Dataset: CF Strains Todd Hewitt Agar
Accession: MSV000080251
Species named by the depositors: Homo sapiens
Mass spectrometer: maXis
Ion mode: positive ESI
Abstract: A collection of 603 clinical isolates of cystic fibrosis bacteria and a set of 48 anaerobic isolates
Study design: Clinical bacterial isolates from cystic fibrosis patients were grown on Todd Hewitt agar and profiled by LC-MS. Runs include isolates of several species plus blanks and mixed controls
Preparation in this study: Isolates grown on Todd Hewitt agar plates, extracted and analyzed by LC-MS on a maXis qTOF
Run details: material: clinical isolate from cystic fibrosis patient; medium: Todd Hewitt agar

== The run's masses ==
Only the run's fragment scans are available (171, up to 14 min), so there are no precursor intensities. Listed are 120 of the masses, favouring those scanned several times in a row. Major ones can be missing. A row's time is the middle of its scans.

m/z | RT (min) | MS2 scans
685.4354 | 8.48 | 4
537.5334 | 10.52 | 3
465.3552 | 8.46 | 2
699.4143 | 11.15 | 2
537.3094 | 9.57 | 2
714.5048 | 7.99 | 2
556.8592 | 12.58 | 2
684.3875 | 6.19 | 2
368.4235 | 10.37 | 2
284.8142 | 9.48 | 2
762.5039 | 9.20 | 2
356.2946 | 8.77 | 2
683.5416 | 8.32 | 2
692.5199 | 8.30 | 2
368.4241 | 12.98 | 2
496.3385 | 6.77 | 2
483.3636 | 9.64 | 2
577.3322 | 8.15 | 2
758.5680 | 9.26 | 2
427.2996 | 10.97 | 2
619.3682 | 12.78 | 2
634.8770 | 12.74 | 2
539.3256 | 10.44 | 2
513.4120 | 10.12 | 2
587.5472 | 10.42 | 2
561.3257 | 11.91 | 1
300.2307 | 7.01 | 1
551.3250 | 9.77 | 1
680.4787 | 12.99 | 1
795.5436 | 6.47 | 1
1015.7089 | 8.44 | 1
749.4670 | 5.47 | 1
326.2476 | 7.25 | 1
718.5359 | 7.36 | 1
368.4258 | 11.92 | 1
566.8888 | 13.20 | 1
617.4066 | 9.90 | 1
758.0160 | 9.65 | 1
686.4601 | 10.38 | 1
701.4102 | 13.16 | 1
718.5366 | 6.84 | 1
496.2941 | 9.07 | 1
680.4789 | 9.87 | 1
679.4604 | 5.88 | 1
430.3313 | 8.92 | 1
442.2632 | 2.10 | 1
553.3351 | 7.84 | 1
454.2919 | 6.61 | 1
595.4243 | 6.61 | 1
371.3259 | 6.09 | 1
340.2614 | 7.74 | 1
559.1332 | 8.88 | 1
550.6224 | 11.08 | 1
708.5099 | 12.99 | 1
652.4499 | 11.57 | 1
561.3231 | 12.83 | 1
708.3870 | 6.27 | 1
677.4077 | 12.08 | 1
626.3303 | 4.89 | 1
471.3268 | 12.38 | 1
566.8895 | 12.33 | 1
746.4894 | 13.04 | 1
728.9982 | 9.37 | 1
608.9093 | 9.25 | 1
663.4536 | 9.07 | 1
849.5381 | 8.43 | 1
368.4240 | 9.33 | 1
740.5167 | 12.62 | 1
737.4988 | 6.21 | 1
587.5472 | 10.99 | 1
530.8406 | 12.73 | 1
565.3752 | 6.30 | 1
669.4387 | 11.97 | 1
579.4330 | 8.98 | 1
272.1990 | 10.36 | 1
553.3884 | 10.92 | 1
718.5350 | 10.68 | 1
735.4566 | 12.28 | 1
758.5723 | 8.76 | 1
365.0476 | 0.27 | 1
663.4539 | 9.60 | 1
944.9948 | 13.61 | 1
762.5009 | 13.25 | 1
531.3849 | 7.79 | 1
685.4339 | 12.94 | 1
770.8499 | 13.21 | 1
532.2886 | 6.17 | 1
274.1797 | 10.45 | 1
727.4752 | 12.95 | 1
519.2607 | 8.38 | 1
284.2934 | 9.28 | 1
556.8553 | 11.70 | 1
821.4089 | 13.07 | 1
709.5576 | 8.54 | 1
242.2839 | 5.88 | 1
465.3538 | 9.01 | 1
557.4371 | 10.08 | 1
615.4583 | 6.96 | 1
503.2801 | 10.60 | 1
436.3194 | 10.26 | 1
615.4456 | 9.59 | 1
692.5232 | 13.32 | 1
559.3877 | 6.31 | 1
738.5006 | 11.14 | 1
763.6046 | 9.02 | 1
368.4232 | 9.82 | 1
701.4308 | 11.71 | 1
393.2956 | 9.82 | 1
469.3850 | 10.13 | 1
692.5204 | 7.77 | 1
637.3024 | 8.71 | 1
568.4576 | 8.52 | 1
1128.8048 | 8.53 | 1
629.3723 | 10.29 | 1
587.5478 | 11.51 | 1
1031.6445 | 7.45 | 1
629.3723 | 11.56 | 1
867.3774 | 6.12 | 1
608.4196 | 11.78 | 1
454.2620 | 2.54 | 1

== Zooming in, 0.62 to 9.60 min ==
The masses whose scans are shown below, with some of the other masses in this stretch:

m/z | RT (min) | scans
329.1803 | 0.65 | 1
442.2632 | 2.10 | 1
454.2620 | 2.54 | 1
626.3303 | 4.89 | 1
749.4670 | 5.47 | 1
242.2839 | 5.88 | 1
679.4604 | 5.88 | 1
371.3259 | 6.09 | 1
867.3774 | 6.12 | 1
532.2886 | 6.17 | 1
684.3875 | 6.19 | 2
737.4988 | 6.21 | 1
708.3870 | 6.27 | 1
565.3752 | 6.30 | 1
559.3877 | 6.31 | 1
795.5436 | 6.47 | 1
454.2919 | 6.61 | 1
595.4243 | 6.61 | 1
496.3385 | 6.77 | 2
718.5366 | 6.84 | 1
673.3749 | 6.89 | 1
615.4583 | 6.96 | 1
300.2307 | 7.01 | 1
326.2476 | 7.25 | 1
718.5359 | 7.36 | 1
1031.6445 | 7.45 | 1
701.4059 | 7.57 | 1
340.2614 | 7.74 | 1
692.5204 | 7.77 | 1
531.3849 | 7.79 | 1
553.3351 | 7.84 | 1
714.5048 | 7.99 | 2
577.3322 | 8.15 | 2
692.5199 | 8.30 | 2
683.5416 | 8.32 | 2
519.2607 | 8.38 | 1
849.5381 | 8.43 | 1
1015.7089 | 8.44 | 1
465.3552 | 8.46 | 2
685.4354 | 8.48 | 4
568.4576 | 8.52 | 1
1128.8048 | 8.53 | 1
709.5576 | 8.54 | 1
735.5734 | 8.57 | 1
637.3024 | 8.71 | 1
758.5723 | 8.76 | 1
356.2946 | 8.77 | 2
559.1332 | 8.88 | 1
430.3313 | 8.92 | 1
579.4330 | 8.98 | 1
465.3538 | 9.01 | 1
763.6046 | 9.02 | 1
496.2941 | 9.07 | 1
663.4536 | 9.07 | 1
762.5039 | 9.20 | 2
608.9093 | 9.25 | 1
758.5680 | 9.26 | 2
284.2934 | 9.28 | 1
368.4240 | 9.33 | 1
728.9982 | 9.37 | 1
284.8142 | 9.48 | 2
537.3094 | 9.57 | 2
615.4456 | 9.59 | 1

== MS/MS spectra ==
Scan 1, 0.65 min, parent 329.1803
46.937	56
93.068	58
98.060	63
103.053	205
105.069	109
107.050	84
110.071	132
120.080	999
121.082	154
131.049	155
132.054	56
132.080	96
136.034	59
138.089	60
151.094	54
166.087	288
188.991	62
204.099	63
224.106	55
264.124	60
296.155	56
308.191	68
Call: Best ion formula, uncertain: C14H25N4O5+. This spectrum alone may not be enough to confirm it. Confidence 0.70.
Assigned peaks: 166.087 C9H12NO2+ | 132.080 C9H10N+ | 131.049 C9H7O+ | 120.080 C8H10N+ | 110.071 C5H8N3+ | 107.050 C7H7O+ | 105.069 C8H9+ | 103.053 C8H7+ | 98.060 C5H8NO+
Structure candidates for C14H24N4O5 [M+H]+, most likely first: 24% Val-Pro-Asn, CC(C)C(N)C(=O)N1CCCC1C(=O)NC(CC(N)=O)C(=O)O | 76% other

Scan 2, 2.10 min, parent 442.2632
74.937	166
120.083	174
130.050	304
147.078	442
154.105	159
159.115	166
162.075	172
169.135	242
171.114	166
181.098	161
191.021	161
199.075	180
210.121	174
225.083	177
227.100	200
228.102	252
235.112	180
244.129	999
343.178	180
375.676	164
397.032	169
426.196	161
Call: Low-mass fragments fit 130.050 C5H8NO3+.

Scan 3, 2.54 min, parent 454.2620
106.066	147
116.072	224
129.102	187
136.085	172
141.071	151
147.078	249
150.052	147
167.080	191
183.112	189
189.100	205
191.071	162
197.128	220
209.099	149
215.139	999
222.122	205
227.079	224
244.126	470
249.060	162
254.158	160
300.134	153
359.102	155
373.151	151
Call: Low-mass fragments fit 106.066 C7H8N+.

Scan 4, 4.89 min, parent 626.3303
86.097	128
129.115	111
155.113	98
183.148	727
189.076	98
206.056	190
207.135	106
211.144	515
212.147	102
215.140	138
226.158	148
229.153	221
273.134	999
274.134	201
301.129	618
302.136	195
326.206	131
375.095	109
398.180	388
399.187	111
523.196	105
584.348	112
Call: C31H44N7O7+; most likely C31H43N7O7 as [M+H]+. No structure assigned. A better scan would help confirm this. Confidence 0.78.
Assigned peaks: 375.095 C16H15N4O7+ | 229.153 C11H21N2O3+ | 226.158 C16H20N+ | 211.144 C11H19N2O2+ | 207.135 C9H15N6+ | 206.056 C9H8N3O3+ | 183.148 C10H19N2O+ | 86.097 C5H12N+

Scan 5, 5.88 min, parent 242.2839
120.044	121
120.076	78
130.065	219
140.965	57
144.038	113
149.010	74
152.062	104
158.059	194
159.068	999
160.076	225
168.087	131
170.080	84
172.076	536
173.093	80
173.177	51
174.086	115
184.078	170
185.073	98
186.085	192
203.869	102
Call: Best ion formula, uncertain: C16H36N+. Much of the strong signal is not assigned to this ion.

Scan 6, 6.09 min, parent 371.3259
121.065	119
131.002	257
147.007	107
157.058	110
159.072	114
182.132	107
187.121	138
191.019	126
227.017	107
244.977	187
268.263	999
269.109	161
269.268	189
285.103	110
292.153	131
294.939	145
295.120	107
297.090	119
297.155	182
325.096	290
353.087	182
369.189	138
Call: Ion formula C21H43N2O3+; adduct and structure open. A better scan would help confirm this. Much of the strong signal is not assigned to this ion.

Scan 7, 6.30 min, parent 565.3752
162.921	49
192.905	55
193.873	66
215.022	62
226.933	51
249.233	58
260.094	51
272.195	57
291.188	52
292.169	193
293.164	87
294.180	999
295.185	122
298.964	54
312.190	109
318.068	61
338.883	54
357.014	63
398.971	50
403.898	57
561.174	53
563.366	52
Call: Best ion formula, uncertain: C36H50N2NaO2+. This ion alone may not settle the call. Confidence 0.81.
Assigned peaks: 312.190 C18H27NNaO2+ | 294.180 C18H25NNaO+ | 249.233 C16H29N2+

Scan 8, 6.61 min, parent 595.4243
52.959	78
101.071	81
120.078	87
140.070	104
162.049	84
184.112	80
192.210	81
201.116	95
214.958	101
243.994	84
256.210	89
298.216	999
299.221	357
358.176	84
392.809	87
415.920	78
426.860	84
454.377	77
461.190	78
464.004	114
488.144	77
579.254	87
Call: Best ion formula, uncertain: C40H55N2O2+. A better scan would help confirm this. Confidence 0.79.
Assigned peaks: 298.216 C20H28NO+ | 184.112 C13H14N+ | 140.070 C7H10NO2+ | 101.071 C4H9N2O+

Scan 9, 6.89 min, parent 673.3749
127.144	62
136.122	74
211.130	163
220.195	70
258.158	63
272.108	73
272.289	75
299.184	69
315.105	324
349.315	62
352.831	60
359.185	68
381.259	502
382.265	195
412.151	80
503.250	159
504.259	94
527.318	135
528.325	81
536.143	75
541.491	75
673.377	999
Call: Best ion formula, uncertain: C32H58NaO13+. Confidence 0.57.
Assigned peaks: 673.377 C32H58NaO13+ (precursor) | 527.318 C26H48NaO9+ | 503.250 C24H39O11+ | 359.185 C21H27O5+ | 211.130 C10H20NaO3+
Structure candidates for C32H58O13 [M+Na]+, most likely first: 38% Rha-Rha-C10-C10, CCCCCCCC(CC(=O)O)OC(=O)CC(CCCCCCC)OC1OC(C)C(O)C(O)C1OC1OC(C)C(O)C(O)C1O | 5% CCCCCCCC(CC(=O)O)OC(=O)CC(CCCCCCC)OC1OC(C)C(O)C(OC2OC(C)C(O)C(O)C2O)C1O | 57% other

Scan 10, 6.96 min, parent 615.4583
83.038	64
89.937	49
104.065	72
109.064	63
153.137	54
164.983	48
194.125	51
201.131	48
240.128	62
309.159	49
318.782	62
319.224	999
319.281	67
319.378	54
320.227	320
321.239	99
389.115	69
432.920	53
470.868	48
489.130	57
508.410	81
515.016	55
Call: Best ion formula, uncertain: C36H64NaO6+. Confidence 0.52.
Assigned peaks: 319.281 C18H39O4+ | 109.064 C7H9O+

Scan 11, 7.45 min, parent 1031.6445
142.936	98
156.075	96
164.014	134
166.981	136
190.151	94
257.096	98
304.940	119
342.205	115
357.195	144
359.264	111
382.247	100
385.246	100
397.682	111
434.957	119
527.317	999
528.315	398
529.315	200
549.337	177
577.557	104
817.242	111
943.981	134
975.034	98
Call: Best ion formula, uncertain: C52H96NaO18+. A better scan would help confirm this. Much of the strong signal is not assigned to this ion.

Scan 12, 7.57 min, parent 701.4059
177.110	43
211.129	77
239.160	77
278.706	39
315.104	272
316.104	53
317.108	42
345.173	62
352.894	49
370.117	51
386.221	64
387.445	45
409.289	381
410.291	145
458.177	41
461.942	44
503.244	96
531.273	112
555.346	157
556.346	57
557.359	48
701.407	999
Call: Best ion formula, uncertain: C34H62NaO13+. Confidence 0.57.
Assigned peaks: 701.407 C34H62NaO13+ (precursor) | 555.346 C28H52NaO9+ | 531.273 C24H44NaO11+ | 409.289 C22H42NaO5+ | 345.173 C13H29O10+ | 239.160 C12H24NaO3+ | 211.129 C10H20NaO3+

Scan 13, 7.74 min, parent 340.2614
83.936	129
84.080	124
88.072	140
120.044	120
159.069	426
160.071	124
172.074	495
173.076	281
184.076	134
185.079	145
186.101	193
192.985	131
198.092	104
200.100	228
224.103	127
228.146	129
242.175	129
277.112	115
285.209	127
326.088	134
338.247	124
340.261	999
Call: Best ion formula, uncertain: C23H34NO+. A better scan would help confirm this.

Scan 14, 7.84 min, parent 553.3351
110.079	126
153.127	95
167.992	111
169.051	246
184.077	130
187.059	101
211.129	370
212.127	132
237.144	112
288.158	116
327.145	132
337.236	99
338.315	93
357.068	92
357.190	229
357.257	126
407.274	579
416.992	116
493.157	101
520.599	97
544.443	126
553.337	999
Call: Ion formula C28H50NaO9+; adduct and structure open. A better scan would help confirm this.

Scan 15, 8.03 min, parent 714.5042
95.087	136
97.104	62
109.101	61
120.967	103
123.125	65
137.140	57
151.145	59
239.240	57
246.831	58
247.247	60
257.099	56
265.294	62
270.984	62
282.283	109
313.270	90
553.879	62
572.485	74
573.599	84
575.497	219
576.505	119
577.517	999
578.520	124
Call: Tentatively the lipid PE 32:0 (C37H74NO8P, [M+Na]+). Confidence 0.57.
Assigned peaks: 577.517 C35H70NaO4+ | 575.497 C35H68NaO4+ | 313.270 C19H37O3+ | 109.101 C8H13+

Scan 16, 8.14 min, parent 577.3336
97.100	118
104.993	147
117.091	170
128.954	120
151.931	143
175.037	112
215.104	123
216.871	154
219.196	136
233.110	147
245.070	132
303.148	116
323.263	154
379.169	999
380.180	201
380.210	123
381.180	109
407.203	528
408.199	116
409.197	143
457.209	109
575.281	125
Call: Low-mass fragments fit 97.100 C7H13+.

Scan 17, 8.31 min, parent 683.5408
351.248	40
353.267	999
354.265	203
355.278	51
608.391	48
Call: Ion formula C38H76NaO8+; adduct and structure open. A better scan would help confirm this. Confidence 0.93.
Assigned peaks: 351.248 C19H36NaO4+

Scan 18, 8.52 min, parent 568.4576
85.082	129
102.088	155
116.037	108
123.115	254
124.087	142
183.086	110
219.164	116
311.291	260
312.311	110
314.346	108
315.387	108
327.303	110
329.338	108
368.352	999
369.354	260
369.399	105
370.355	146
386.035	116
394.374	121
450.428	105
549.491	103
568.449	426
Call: C33H62NO6+; most likely C33H61NO6 as [M+H]+. No structure assigned. A better scan would help confirm this. Confidence 0.82.
Assigned peaks: 568.449 C33H62NO6+ (precursor) | 450.428 C29H56NO2+ | 368.352 C23H46NO2+ | 329.338 C21H45O2+ | 311.291 C20H39O2+ | 183.086 C6H15O6+ | 123.115 C9H15+
Structure candidates for C33H61NO6 [M+H]+, most likely first: 18% CCCCCCCCCCCCCCCCCC(=O)OCCN1C(C)(C)CC(OC(=O)CCC(=O)O)CC1(C)C (in silico) | 82% other

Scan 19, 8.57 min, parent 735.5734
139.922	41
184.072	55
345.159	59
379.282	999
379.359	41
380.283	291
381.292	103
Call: Ion formula C42H80NaO8+; adduct and structure open. A better scan would help confirm this. Confidence 0.92.

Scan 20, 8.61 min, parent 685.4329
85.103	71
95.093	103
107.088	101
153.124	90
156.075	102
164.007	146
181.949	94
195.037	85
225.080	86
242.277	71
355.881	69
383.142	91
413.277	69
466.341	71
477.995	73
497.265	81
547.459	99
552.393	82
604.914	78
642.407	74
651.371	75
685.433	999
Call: Ion formula C42H63NaO4P+; adduct and structure open. This ion alone may not settle the call.

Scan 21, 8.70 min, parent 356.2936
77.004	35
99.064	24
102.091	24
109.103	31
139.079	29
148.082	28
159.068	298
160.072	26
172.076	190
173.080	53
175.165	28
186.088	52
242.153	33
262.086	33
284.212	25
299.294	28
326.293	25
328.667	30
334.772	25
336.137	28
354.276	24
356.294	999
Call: C24H38NO+; most likely C24H37NO as [M+H]+. No structure assigned. Confidence 0.81.
Assigned peaks: 356.294 C24H38NO+ (precursor) | 242.153 C16H20NO+ | 172.076 C11H10NO+ | 102.091 C5H12NO+

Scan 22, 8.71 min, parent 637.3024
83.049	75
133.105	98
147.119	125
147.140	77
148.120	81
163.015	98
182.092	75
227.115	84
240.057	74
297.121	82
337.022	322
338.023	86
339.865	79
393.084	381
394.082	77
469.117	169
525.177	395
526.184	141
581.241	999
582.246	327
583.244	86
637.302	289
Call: Best ion formula, uncertain: C23H46N6NaO13+. Confidence 0.85.
Assigned peaks: 637.302 C23H46N6NaO13+ (precursor) | 581.241 C19H38N6NaO13+ (loss of C4H8) | 525.177 C15H30N6NaO13+ | 394.082 C9H17N5NaO11+ | 182.092 C8H12N3O2+ | 83.049 C5H7O+

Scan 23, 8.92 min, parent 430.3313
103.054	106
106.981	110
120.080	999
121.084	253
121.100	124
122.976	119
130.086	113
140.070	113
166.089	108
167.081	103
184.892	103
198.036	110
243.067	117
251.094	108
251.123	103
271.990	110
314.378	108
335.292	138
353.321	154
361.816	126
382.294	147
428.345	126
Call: Ion formula C27H44NO3+; adduct and structure open.

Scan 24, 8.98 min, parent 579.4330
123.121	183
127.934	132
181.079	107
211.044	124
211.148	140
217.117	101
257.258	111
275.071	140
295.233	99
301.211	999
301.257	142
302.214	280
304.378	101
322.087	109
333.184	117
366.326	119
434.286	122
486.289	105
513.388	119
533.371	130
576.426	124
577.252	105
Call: Best ion formula, uncertain: C31H60N2NaO6+. This ion alone may not settle the call. Confidence 0.78.
Assigned peaks: 434.286 C23H41NNaO5+ | 295.233 C15H32N2NaO2+ | 257.258 C15H33N2O+ | 217.117 C9H17N2O4+ | 211.148 C16H19+

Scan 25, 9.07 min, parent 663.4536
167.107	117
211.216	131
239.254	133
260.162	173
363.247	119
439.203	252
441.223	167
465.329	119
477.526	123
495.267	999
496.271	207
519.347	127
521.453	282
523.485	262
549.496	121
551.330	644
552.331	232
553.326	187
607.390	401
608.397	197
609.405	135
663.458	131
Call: Likely Tris(2,4-di-tert-butylphenyl)phosphate, CC(C)(C)c1ccc(OP(=O)(Oc2ccc(C(C)(C)C)cc2C(C)(C)C)Oc2ccc(C(C)(C)C)cc2C(C)(C)C)c(C(C)(C)C)c1 or a close isomer (C42H63O4P, [M+H]+). Confidence 0.77.
Assigned peaks: 663.458 C42H64O4P+ (precursor) | 609.405 C38H58O4P+ (loss of C4H6) | 607.390 C38H56O4P+ (loss of C4H8) | 551.330 C34H48O4P+ | 495.267 C30H40O4P+ | 439.203 C26H32O4P+
Structure candidates for C42H63O4P [M+H]+, most likely first: 50% Tris(2,4-di-tert-butylphenyl)phosphate, CC(C)(C)c1ccc(OP(=O)(Oc2ccc(C(C)(C)C)cc2C(C)(C)C)Oc2ccc(C(C)(C)C)cc2C(C)(C)C)c(C(C)(C)C)c1 | 4% tris(2,6-ditert-butylphenyl) phosphate, CC(C)(C)c1cccc(C(C)(C)C)c1OP(=O)(Oc1c(C(C)(C)C)cccc1C(C)(C)C)Oc1c(C(C)(C)C)cccc1C(C)(C)C | 4% tris(3,4-ditert-butylphenyl) phosphate, CC(C)(C)c1ccc(OP(=O)(Oc2ccc(C(C)(C)C)c(C(C)(C)C)c2)Oc2ccc(C(C)(C)C)c(C(C)(C)C)c2)cc1C(C)(C)C | 3% tris(3,5-ditert-butylphenyl) phosphate, CC(C)(C)c1cc(OP(=O)(Oc2cc(C(C)(C)C)cc(C(C)(C)C)c2)Oc2cc(C(C)(C)C)cc(C(C)(C)C)c2)cc(C(C)(C)C)c1 | 39% other

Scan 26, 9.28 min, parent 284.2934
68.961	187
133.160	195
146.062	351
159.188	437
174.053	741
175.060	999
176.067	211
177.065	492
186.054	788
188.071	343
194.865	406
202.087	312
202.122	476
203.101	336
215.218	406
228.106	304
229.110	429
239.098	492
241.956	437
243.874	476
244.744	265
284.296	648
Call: Best ion formula, uncertain: C18H38NO+. A better scan would help confirm this. Much of the strong signal is not assigned to this ion.

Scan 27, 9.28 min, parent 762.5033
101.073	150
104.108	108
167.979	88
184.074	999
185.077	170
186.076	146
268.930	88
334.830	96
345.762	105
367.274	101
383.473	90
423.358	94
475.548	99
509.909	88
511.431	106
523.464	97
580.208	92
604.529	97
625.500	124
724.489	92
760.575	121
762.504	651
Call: Best ion formula, uncertain: C43H73NO8P+. A better scan would help confirm this. Confidence 0.69.
Assigned peaks: 762.504 C43H73NO8P+ (precursor) | 724.489 C40H71NO8P+ (loss of C3H2) | 604.529 C38H70NO4+ | 511.431 C31H59O5+ | 186.076 C8H12NO4+ | 104.108 C5H14NO+

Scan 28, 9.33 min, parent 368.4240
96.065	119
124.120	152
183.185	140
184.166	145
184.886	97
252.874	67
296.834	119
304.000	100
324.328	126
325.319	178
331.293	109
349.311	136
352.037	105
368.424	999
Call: Best ion formula, uncertain: C25H54N+. A better scan would help confirm this. Much of the strong signal is not assigned to this ion.

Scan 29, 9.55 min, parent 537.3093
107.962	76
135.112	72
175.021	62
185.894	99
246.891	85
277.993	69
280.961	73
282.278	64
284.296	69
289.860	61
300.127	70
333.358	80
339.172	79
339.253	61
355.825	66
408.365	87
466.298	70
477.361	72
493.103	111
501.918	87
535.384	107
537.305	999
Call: Best ion formula, uncertain: C31H47NaO4P+. This ion alone may not settle the call.

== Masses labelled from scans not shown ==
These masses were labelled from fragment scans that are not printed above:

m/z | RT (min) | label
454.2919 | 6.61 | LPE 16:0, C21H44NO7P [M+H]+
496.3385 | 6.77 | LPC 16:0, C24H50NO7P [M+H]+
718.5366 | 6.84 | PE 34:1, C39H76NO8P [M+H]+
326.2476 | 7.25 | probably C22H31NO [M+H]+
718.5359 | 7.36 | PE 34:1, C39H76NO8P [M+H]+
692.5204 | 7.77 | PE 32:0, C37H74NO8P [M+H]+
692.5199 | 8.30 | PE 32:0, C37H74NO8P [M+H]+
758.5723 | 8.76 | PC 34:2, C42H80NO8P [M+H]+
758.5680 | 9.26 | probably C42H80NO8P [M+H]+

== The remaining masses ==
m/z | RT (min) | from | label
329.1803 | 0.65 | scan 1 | tentatively C14H25N4O5+
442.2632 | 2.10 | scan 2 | no label
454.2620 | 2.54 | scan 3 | no label
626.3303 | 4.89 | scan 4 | probably C31H43N7O7 [M+H]+
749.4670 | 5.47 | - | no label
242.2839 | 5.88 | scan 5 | tentatively C16H36N+ (the spectrum may be mixed)
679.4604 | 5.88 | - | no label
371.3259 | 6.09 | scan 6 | probably C21H43N2O3+ (the spectrum may be mixed)
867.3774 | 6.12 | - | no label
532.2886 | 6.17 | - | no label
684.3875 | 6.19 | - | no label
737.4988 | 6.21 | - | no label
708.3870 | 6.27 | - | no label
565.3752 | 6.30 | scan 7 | tentatively C36H50N2NaO2+
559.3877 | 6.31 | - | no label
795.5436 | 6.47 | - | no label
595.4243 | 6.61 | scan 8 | tentatively C40H55N2O2+
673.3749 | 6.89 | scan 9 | tentatively C32H58NaO13+
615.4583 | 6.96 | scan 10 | tentatively C36H64NaO6+
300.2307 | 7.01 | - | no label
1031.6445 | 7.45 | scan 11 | tentatively C52H96NaO18+ (the spectrum may be mixed)
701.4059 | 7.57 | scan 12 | tentatively C34H62NaO13+
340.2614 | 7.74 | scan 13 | tentatively C23H34NO+
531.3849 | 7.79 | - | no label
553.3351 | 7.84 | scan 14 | probably C28H50NaO9+
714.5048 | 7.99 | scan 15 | tentatively PE 32:0, C37H74NO8P [M+Na]+
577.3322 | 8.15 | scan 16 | no label
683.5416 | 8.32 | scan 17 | probably C38H76NaO8+
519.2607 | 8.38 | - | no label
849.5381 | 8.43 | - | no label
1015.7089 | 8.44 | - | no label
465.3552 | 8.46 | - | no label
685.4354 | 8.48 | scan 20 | probably C42H63NaO4P+
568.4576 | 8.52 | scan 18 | probably C33H61NO6 [M+H]+
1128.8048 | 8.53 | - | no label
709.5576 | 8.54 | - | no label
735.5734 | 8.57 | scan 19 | probably C42H80NaO8+
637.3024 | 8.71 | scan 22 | tentatively C23H46N6NaO13+
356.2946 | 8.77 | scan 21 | probably C24H37NO [M+H]+
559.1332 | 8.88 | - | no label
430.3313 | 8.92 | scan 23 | probably C27H44NO3+
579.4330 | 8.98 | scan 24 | tentatively C31H60N2NaO6+
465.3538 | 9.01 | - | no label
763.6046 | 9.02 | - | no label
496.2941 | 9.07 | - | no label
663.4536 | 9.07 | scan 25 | likely Tris(2,4-di-tert-butylphenyl)phosphate or an isomer, C42H63O4P [M+H]+, usually a lab contaminant
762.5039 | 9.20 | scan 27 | tentatively C43H73NO8P+
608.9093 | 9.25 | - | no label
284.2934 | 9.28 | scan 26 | tentatively C18H38NO+ (the spectrum may be mixed)
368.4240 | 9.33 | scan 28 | tentatively C25H54N+ (the spectrum may be mixed)
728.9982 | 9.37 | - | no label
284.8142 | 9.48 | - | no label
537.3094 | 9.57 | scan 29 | tentatively C31H47NaO4P+
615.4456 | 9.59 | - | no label